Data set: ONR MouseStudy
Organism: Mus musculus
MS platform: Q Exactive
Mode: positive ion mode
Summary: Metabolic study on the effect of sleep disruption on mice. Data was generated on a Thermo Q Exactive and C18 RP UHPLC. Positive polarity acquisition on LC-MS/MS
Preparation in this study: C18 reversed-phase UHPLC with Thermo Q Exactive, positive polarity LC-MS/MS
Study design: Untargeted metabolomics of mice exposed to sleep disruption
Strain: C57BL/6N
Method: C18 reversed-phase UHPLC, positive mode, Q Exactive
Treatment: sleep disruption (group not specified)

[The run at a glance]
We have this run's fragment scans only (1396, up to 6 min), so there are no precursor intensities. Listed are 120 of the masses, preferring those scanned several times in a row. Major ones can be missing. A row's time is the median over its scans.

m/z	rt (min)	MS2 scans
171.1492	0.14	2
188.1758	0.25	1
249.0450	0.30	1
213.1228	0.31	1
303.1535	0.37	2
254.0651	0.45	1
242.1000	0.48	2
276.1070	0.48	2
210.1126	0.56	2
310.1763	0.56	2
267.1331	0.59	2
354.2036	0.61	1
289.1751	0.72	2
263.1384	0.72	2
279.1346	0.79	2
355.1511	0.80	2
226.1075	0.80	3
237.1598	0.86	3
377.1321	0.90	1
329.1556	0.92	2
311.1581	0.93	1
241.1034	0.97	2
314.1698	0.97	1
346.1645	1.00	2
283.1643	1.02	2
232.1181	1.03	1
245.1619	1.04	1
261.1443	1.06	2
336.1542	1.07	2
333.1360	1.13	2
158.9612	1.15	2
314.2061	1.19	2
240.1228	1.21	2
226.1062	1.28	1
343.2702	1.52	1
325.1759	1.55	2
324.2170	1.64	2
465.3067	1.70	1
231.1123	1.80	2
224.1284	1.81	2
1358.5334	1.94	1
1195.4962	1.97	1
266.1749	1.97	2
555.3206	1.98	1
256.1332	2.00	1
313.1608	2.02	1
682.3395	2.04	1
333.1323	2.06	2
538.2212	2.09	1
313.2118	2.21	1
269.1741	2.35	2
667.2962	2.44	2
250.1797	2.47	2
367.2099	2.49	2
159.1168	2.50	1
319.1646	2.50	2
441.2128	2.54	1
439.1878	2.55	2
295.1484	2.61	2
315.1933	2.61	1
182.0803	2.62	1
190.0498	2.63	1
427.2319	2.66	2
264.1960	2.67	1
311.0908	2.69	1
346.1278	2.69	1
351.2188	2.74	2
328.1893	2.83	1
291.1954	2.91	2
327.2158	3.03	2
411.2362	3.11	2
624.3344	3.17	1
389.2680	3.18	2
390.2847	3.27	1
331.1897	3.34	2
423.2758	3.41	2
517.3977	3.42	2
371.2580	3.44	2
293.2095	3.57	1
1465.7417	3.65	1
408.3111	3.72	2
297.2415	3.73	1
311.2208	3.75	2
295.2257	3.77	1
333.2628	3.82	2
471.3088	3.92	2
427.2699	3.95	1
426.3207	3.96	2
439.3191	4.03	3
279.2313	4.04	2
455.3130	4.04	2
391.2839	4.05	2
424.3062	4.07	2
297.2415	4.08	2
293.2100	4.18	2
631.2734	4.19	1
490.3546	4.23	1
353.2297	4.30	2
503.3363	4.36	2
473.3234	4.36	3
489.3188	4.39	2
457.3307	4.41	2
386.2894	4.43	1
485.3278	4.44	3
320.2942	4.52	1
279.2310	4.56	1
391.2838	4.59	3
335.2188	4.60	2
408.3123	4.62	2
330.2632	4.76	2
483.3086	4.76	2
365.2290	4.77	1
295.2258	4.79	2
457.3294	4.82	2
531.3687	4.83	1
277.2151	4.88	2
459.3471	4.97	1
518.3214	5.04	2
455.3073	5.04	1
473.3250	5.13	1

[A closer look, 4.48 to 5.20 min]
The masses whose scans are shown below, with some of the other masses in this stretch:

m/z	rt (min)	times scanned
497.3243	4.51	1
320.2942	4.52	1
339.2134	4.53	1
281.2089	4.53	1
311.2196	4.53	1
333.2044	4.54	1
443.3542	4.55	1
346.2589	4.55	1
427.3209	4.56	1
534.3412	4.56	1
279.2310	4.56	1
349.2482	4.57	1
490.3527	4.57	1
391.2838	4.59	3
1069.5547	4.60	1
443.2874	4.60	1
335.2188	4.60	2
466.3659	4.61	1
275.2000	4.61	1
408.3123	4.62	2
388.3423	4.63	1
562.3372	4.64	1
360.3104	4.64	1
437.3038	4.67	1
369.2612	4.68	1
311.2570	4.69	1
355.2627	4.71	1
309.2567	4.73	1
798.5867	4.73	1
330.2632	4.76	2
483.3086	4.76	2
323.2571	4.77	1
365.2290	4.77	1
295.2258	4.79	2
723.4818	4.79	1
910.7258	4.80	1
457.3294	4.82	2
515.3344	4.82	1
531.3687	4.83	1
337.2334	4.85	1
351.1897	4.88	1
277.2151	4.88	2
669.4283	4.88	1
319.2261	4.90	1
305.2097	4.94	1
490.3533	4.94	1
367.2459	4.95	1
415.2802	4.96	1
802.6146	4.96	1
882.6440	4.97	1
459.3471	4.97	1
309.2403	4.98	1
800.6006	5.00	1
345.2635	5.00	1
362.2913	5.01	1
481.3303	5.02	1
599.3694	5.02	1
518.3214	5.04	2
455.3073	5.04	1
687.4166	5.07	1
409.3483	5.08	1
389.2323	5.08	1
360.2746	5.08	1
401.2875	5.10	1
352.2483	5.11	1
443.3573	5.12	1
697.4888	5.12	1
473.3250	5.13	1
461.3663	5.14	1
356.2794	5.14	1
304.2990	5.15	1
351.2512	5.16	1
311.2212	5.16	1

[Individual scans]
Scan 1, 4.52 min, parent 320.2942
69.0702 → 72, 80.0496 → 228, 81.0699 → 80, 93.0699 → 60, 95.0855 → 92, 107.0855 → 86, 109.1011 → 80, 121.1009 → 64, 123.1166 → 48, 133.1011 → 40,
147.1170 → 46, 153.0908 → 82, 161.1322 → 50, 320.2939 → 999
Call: Ion formula probably C21H38NO+. Estimated probability 0.69.
Assigned peaks: 320.2939 C21H38NO+ precursor; 161.1322 C12H17+; 147.1170 C11H15+; 123.1166 C9H15+; 109.1011 C8H13+; 107.0855 C8H11+; 95.0855 C7H11+; 93.0699 C7H9+; 81.0699 C6H9+; 80.0496 C5H6N+; 69.0702 C5H9+

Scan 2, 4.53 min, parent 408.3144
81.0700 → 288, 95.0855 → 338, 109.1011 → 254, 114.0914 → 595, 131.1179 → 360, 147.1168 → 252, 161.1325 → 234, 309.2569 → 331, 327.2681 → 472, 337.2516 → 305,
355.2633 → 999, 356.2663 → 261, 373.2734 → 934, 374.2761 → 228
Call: Small ions: 161.1325 C12H17+, 147.1168 C11H15+, 109.1011 C8H13+, 95.0855 C7H11+, 81.0700 C6H9+.

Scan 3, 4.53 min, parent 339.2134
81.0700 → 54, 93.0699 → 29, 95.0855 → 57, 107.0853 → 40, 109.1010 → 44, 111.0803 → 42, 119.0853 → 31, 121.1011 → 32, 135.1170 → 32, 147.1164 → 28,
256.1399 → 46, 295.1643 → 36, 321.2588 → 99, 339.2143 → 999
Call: Ion C19H31O5+, likely [M+H]+ of C19H30O5; structure open. A better scan would help confirm this. Estimated probability 0.79.
Assigned peaks: 339.2143 C19H31O5+ precursor; 147.1164 C11H15+; 135.1170 C10H15+; 119.0853 C9H11+; 111.0803 C7H11O+; 109.1010 C8H13+; 107.0853 C8H11+; 95.0855 C7H11+; 93.0699 C7H9+; 81.0700 C6H9+

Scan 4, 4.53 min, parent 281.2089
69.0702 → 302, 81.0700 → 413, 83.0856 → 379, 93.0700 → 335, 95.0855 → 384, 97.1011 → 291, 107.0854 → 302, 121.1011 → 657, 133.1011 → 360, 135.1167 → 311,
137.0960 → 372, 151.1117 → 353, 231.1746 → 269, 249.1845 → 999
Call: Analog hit: FA 18:3;O | [M+H]+ | delta -14.0157 | -CH2. 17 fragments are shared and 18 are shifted. So [M+H]+ of C17H28O3. Treat the relationship as a lead only.
Assigned peaks: 151.1117 C10H15O+; 137.0960 C9H13O+; 135.1167 C10H15+; 107.0854 C8H11+; 97.1011 C7H13+; 95.0855 C7H11+; 93.0700 C7H9+; 83.0856 C6H11+; 81.0700 C6H9+; 69.0702 C5H9+

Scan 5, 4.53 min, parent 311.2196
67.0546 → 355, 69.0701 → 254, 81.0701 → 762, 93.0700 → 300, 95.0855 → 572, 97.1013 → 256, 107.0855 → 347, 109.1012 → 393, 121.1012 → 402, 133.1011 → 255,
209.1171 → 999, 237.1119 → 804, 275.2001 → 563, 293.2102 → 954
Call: The ion is C18H31O4+. Estimated probability 1.00.
Assigned peaks: 293.2102 C18H29O3+ (loss of H2O); 275.2001 C18H27O2+ (loss of 2 H2O); 209.1171 C12H17O3+; 109.1012 C8H13+; 107.0855 C8H11+; 97.1013 C7H13+; 95.0855 C7H11+; 93.0700 C7H9+; 81.0701 C6H9+; 69.0701 C5H9+; 67.0546 C5H7+

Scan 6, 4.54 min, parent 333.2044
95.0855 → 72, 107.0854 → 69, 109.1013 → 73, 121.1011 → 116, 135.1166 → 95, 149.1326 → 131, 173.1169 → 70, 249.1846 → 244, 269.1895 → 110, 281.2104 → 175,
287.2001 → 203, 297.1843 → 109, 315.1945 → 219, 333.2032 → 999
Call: The ion is C20H29O4+. Estimated probability 0.99.
Assigned peaks: 333.2032 C20H29O4+ precursor; 315.1945 C20H27O3+ (loss of H2O); 297.1843 C20H25O2+ (loss of 2 H2O); 287.2001 C19H27O2+ (loss of CH2O2); 269.1895 C19H25O+ (loss of CH2O2 + H2O); 249.1846 C16H25O2+ (loss of C4H4O2); 173.1169 C9H17O3+; 149.1326 C11H17+; 135.1166 C10H15+; 109.1013 C8H13+; 107.0854 C8H11+; 95.0855 C7H11+

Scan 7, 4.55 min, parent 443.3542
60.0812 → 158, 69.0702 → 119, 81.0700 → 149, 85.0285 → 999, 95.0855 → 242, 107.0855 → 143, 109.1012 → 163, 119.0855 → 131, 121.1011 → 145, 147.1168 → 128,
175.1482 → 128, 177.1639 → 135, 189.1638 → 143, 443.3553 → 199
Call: Ion C29H47O3+, likely [M+H]+ of C29H46O3; structure open. Estimated probability 0.71.
Assigned peaks: 443.3553 C29H47O3+ precursor; 189.1638 C14H21+; 177.1639 C13H21+; 175.1482 C13H19+; 147.1168 C11H15+; 119.0855 C9H11+; 109.1012 C8H13+; 107.0855 C8H11+; 95.0855 C7H11+; 85.0285 C4H5O2+; 81.0700 C6H9+; 69.0702 C5H9+

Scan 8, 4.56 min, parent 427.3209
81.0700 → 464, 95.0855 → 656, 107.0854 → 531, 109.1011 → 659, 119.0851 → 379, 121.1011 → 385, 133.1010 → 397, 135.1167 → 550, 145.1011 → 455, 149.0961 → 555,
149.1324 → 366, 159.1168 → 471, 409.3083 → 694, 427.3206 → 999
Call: Ion formula probably C28H43O3+. A better scan would help confirm this. Estimated probability 0.83.
Assigned peaks: 427.3206 C28H43O3+ precursor; 409.3083 C28H41O2+ (loss of H2O); 159.1168 C12H15+; 149.1324 C11H17+; 149.0961 C10H13O+; 145.1011 C11H13+; 135.1167 C10H15+; 119.0851 C9H11+; 109.1011 C8H13+; 107.0854 C8H11+; 95.0855 C7H11+; 81.0700 C6H9+

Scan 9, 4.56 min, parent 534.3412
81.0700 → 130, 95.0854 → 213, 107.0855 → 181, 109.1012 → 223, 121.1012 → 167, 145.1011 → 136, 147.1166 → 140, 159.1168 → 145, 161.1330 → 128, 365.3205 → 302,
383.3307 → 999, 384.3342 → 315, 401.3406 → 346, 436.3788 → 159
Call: Ion formula probably C27H52NO7S+. A better scan would help confirm this.

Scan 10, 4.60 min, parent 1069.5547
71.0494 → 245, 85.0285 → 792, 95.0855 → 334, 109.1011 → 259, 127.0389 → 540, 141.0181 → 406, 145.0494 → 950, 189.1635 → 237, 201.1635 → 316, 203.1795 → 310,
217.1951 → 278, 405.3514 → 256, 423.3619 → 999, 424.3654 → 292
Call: Likely Soyasaponin bg, CC1=C(O)C(=O)CC(OC2CC(C)(C)CC3C4=CCC5C6(C)CCC(OC7OC(C(=O)O)C(O)C(O)C7OC7OC(CO)C(O)C(O)C7OC7OC(C)C(O)C(O)C7O)C(C)(CO)C6CCC5(C)C4(C)CCC23C)O1 or a close isomer (C54H84O21, [M+H]+). Estimated probability 0.89.
Assigned peaks: 423.3619 C30H47O+; 405.3514 C30H45+; 217.1951 C16H25+; 203.1795 C15H23+; 201.1635 C15H21+; 189.1635 C14H21+; 145.0494 C6H9O4+; 141.0181 C6H5O4+; 127.0389 C6H7O3+; 109.1011 C8H13+; 95.0855 C7H11+; 85.0285 C4H5O2+; 71.0494 C4H7O+
Possible structures (probability): Soyasaponin bg, CC1=C(O)C(=O)CC(OC2CC(C)(C)CC3C4=CCC5C6(C)CCC(OC7OC(C(=O)O)C(O)C(O)C7OC7OC(CO)C(O)C(O)C7OC7OC(C)C(O)C(O)C7O)C(C)(CO)C6CCC5(C)C4(C)CCC23C)O1 as [M+H]+: 0.21; Primulic acid, CC1OC(OC2C(OC3CCC4(C)C(CCC5(C)C4CC=C4C6CC(C)(C)CCC6(CO)C(O)CC45C)C3(C)C)OC(C(=O)O)C(OC3OC(COC4OC(CO)C(O)C(O)C4O)C(O)C(O)C3O)C2O)C(O)C(O)C1O as [M+H-2H2O]+: 0.03; something else: 0.76

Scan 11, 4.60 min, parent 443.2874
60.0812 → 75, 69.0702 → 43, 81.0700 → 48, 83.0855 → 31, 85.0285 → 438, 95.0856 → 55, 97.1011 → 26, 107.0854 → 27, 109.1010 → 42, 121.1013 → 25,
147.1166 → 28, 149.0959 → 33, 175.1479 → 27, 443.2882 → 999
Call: Ion C24H40N2NaO4+, likely [M+Na]+ of C24H40N2O4; structure open. Another ion of the same compound would help confirm this. Estimated probability 0.77.
Assigned peaks: 443.2882 C24H40N2NaO4+ precursor; 175.1479 C13H19+; 149.0959 C10H13O+; 147.1166 C11H15+; 109.1010 C8H13+; 107.0854 C8H11+; 97.1011 C7H13+; 95.0856 C7H11+; 85.0285 C4H5O2+; 83.0855 C6H11+; 81.0700 C6H9+; 69.0702 C5H9+; 60.0812 C3H10N+

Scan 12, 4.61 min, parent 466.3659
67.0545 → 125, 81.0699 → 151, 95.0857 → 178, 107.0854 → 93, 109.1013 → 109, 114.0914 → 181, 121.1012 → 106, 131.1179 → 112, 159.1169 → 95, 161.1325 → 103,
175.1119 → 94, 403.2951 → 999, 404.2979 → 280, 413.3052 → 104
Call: Ion formula probably C31H48NO2+. Another ion of the same compound would help confirm this.

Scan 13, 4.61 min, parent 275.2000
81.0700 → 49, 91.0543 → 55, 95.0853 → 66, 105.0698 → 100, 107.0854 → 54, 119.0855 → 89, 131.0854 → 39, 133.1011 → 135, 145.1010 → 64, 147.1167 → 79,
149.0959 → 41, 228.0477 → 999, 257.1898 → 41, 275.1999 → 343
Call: The ion is C18H27O2+. Some main peaks are unassigned, so the spectrum may be mixed.

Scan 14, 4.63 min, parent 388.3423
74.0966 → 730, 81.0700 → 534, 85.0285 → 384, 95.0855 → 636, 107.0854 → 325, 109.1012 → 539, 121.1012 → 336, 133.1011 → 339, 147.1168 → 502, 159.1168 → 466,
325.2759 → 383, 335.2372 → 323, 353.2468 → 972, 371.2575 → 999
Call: Ion formula probably C22H46NO4+. A better scan would help confirm this. Estimated probability 0.80.
Assigned peaks: 325.2759 C20H37O3+; 159.1168 C12H15+; 147.1168 C11H15+; 109.1012 C8H13+; 107.0854 C8H11+; 95.0855 C7H11+; 85.0285 C4H5O2+; 81.0700 C6H9+

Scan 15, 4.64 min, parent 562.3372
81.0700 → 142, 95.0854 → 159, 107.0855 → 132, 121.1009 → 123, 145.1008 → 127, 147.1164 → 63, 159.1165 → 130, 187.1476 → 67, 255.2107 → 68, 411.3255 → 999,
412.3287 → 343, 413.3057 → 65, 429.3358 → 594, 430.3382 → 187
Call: Ion C28H52NO8S+, likely [M+NH4]+ of C28H48O8S; structure open.

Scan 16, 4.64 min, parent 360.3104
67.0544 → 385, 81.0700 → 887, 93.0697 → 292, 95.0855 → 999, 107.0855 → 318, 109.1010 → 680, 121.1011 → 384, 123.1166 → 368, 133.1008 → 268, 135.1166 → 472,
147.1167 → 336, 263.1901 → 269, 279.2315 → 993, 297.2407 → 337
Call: Ion C20H42NO4+, likely [M+NH4]+ of C20H38O4; structure open. Estimated probability 0.85.
Assigned peaks: 297.2407 C18H33O3+; 279.2315 C18H31O2+; 147.1167 C11H15+; 135.1166 C10H15+; 123.1166 C9H15+; 109.1010 C8H13+; 107.0855 C8H11+; 95.0855 C7H11+; 93.0697 C7H9+; 81.0700 C6H9+; 67.0544 C5H7+

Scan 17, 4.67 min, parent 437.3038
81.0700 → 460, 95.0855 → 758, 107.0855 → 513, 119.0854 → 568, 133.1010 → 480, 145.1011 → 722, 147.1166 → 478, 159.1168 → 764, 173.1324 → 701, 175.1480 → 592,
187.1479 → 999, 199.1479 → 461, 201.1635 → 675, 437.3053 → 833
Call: Ion formula probably C27H42NaO3+. Another ion of the same compound would help confirm this. Estimated probability 0.88.
Assigned peaks: 437.3053 C27H42NaO3+ precursor; 201.1635 C15H21+; 199.1479 C15H19+; 187.1479 C14H19+; 175.1480 C13H19+; 173.1324 C13H17+; 159.1168 C12H15+; 147.1166 C11H15+; 145.1011 C11H13+; 119.0854 C9H11+; 107.0855 C8H11+; 95.0855 C7H11+; 81.0700 C6H9+

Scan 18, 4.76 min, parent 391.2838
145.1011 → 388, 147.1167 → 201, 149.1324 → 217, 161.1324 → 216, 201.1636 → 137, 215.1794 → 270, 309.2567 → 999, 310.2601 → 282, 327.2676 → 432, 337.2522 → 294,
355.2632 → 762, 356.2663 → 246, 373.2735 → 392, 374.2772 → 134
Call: [M+H]+, C24H38O4, C12CC(=O)C3(C)C(C(C)CCC(=O)O)CCC3C1CCC1CC(O)CCC12C, 12-Ketolithocholic acid [level 2]. Class: Lipids and lipid-like molecules > Steroids and steroid derivatives.
Assigned peaks: 373.2735 C24H37O3+ (loss of H2O); 355.2632 C24H35O2+ (loss of 2 H2O); 337.2522 C24H33O+ (loss of 3 H2O); 327.2676 C23H35O+ (loss of CH2O2 + H2O); 309.2567 C23H33+; 215.1794 C16H23+; 201.1636 C15H21+; 161.1324 C12H17+; 149.1324 C11H17+; 147.1167 C11H15+; 145.1011 C11H13+

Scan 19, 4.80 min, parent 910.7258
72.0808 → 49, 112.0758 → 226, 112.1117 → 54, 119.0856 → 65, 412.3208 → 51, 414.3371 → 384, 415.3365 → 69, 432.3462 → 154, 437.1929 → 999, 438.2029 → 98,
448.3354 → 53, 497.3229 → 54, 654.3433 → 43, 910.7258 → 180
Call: Small ions: 119.0856 C9H11+, 112.1117 C7H14N+.

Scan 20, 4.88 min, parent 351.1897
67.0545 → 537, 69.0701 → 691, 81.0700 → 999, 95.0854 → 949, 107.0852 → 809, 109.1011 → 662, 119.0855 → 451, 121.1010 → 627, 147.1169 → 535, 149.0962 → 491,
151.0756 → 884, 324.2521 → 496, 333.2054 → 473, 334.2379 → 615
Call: Small ions: 147.1169 C11H15+, 119.0855 C9H11+, 109.1011 C8H13+, 107.0852 C8H11+, 95.0854 C7H11+, 81.0700 C6H9+, 69.0701 C5H9+, 67.0545 C5H7+.

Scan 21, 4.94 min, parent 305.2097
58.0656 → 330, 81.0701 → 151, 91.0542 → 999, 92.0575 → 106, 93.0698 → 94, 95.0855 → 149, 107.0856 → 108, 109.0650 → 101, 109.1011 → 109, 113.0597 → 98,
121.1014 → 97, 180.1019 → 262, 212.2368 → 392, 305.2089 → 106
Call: Ion C17H30NaO3+, likely [M+Na]+ of C17H30O3; structure open. Estimated probability 0.86.
Assigned peaks: 305.2089 C17H30NaO3+ precursor; 113.0597 C6H9O2+; 109.1011 C8H13+; 109.0650 C7H9O+; 107.0856 C8H11+; 95.0855 C7H11+; 93.0698 C7H9+; 91.0542 C7H7+; 81.0701 C6H9+

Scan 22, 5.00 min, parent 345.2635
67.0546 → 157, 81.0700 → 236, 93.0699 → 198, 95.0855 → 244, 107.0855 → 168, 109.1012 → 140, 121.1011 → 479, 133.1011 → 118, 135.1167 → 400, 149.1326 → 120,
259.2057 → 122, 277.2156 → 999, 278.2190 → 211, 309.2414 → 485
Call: A weak lead: FA 18:1;O3 methyl ester, C19H36O5, [M+H]+. Estimated probability 0.52.
Assigned peaks: 309.2414 C19H33O3+ (loss of 2 H2O); 277.2156 C18H29O2+; 259.2057 C18H27O+; 149.1326 C11H17+; 135.1167 C10H15+; 109.1012 C8H13+; 107.0855 C8H11+; 95.0855 C7H11+; 93.0699 C7H9+; 81.0700 C6H9+; 67.0546 C5H7+

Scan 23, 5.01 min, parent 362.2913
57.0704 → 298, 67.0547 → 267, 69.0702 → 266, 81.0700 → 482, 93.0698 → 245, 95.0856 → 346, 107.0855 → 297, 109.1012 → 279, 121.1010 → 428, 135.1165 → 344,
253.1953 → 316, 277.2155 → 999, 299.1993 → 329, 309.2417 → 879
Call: Comes out with scan 22, and together they fit one molecule, C19H36O5, as [M+H]+ there and [M+NH4]+ here. A weak lead: FA 18:1;O3 methyl ester, C19H36O5, [M+NH4]+. Estimated probability 0.65.
Assigned peaks: 309.2417 C19H33O3+ (loss of 2 H2O + NH3); 277.2155 C18H29O2+; 135.1165 C10H15+; 109.1012 C8H13+; 107.0855 C8H11+; 95.0856 C7H11+; 93.0698 C7H9+; 81.0700 C6H9+; 69.0702 C5H9+; 67.0547 C5H7+; 57.0704 C4H9+

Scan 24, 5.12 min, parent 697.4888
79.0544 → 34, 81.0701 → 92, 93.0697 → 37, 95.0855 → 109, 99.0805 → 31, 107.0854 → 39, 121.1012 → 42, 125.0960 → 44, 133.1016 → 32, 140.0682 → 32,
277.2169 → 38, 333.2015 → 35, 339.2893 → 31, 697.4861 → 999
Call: Small ions: 107.0854 C8H11+, 95.0855 C7H11+, 93.0697 C7H9+, 81.0701 C6H9+, 79.0544 C6H7+.

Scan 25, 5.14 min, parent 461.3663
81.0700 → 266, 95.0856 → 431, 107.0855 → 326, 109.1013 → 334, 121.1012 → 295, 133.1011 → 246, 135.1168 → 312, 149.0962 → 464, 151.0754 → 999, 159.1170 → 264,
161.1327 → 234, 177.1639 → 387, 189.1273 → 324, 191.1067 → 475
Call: Small ions: 161.1327 C12H17+, 159.1170 C12H15+, 135.1168 C10H15+, 109.1013 C8H13+, 107.0855 C8H11+, 95.0856 C7H11+, 81.0700 C6H9+. Formula candidates: C26H53O4S+ 0.30.

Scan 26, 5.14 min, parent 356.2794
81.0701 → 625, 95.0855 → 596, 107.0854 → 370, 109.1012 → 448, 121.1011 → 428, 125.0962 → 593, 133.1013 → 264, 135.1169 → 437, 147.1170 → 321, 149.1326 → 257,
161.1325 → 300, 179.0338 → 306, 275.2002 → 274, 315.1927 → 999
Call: Ion C20H38NO4+, likely [M+NH4]+ of C20H34O4; structure open. Estimated probability 0.86. Likely class: Prenol lipids.
Assigned peaks: 275.2002 C18H27O2+; 161.1325 C12H17+; 149.1326 C11H17+; 147.1170 C11H15+; 135.1169 C10H15+; 125.0962 C8H13O+; 109.1012 C8H13+; 107.0854 C8H11+; 95.0855 C7H11+; 81.0701 C6H9+

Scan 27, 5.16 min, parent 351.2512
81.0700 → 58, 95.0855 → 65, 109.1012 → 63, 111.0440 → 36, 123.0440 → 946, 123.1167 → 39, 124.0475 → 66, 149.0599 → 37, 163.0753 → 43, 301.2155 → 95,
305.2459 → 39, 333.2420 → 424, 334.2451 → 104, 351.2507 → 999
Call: Ion formula probably C21H35O4+. A better scan would help confirm this. Estimated probability 0.85.
Assigned peaks: 351.2507 C21H35O4+ precursor; 333.2420 C21H33O3+ (loss of H2O); 305.2459 C20H33O2+ (loss of CH2O2); 301.2155 C20H29O2+; 163.0753 C10H11O2+; 123.1167 C9H15+; 123.0440 C7H7O2+; 109.1012 C8H13+; 95.0855 C7H11+; 81.0700 C6H9+

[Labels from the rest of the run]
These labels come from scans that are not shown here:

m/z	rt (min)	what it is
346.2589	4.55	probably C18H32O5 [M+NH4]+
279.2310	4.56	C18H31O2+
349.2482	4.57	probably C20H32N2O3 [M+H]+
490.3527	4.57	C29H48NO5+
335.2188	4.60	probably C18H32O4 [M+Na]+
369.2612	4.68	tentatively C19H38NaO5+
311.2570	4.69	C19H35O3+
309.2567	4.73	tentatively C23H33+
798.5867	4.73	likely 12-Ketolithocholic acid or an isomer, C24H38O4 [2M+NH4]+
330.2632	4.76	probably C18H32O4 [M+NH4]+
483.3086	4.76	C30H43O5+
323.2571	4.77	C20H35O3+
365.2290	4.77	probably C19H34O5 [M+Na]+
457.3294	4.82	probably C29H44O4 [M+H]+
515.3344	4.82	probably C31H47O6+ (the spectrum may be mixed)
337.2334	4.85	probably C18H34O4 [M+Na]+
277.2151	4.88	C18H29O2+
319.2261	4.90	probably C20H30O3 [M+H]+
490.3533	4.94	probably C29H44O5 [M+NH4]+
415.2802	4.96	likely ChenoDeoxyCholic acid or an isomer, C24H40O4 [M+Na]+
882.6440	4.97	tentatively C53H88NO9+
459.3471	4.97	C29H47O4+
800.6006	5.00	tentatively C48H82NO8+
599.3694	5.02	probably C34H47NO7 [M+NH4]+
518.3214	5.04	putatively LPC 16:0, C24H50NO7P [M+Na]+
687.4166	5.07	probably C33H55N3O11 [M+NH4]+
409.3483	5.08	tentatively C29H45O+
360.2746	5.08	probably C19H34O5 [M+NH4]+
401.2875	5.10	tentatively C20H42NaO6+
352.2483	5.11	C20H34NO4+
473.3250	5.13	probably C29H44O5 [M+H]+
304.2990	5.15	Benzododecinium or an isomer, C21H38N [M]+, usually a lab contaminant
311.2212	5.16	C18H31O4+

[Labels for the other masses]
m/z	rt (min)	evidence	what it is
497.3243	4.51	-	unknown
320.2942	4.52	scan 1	tentatively C21H38NO+
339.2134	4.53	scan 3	probably C19H30O5 [M+H]+
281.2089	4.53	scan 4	probably C17H28O3 [M+H]+
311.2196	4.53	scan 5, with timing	probably [M+H-H2O]+ of the molecule that gives 346.2589 (C18H32O5)
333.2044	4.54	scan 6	C20H29O4+
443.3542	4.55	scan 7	probably C29H46O3 [M+H]+
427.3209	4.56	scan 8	tentatively C28H43O3+
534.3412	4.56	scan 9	tentatively C27H52NO7S+
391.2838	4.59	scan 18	putatively 12-Ketolithocholic acid, C24H38O4 [M+H]+
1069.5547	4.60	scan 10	likely Soyasaponin bg or an isomer, C54H84O21 [M+H]+
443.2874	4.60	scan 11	probably C24H40N2O4 [M+Na]+
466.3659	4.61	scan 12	tentatively C31H48NO2+
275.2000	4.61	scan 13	probably C18H27O2+ (the spectrum may be mixed)
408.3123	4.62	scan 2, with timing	probably [M+NH4]+ of the molecule that gives 391.2838 (putatively 12-Ketolithocholic acid)
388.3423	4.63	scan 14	tentatively C22H46NO4+
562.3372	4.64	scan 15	probably C28H48O8S [M+NH4]+
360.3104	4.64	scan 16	probably C20H38O4 [M+NH4]+
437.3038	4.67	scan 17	tentatively C27H42NaO3+
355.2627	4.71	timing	probably [M+H-2H2O]+ of the molecule that gives 798.5867 (likely 12-Ketolithocholic acid or an isomer)
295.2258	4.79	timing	probably [M+H-H2O]+ of the molecule that gives 330.2632 (C18H32O4)
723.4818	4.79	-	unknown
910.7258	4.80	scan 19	unknown
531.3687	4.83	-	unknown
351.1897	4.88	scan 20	unknown
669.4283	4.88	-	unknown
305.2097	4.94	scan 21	probably C17H30O3 [M+Na]+
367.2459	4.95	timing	probably [M+Na]+ of the molecule that gives 345.2635 (tentatively FA 18:1;O3 methyl ester)
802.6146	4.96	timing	probably [2M+NH4]+ of the molecule that gives 415.2802 (likely ChenoDeoxyCholic acid or an isomer)
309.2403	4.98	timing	probably [M+H-2H2O]+ of the molecule that gives 345.2635 (tentatively FA 18:1;O3 methyl ester)
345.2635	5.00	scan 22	tentatively FA 18:1;O3 methyl ester, C19H36O5 [M+H]+
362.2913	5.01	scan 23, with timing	probably [M+NH4]+ of the molecule that gives 345.2635 (tentatively FA 18:1;O3 methyl ester)
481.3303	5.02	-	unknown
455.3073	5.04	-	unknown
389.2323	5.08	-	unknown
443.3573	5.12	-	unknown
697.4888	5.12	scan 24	unknown
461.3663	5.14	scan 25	unknown
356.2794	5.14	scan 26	probably C20H34O4 [M+NH4]+
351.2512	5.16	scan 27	tentatively C21H35O4+

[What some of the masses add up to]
- At 4.55 min, 2 masses probably come from one molecule, C18H32O5: 346.2589 [M+NH4]+ and 311.2196 [M+H-H2O]+.
- At 4.59 min, 2 masses probably come from one molecule, putatively 12-Ketolithocholic acid (C24H38O4): 391.2838 [M+H]+ and 408.3123 [M+NH4]+.
- At 4.73 min, 2 masses probably come from one molecule, likely 12-Ketolithocholic acid or an isomer (C24H38O4): 798.5867 [2M+NH4]+ and 355.2627 [M+H-2H2O]+.
- At 4.76 min, 2 masses probably come from one molecule, C18H32O4: 330.2632 [M+NH4]+ and 295.2258 [M+H-H2O]+.
- At 4.96 min, 2 masses probably come from one molecule, likely ChenoDeoxyCholic acid or an isomer (C24H40O4): 415.2802 [M+Na]+ and 802.6146 [2M+NH4]+.
- At 5.00 min, 4 masses probably come from one molecule, tentatively FA 18:1;O3 methyl ester (C19H36O5): 345.2635 [M+H]+, 367.2459 [M+Na]+, 362.2913 [M+NH4]+ and 309.2403 [M+H-2H2O]+.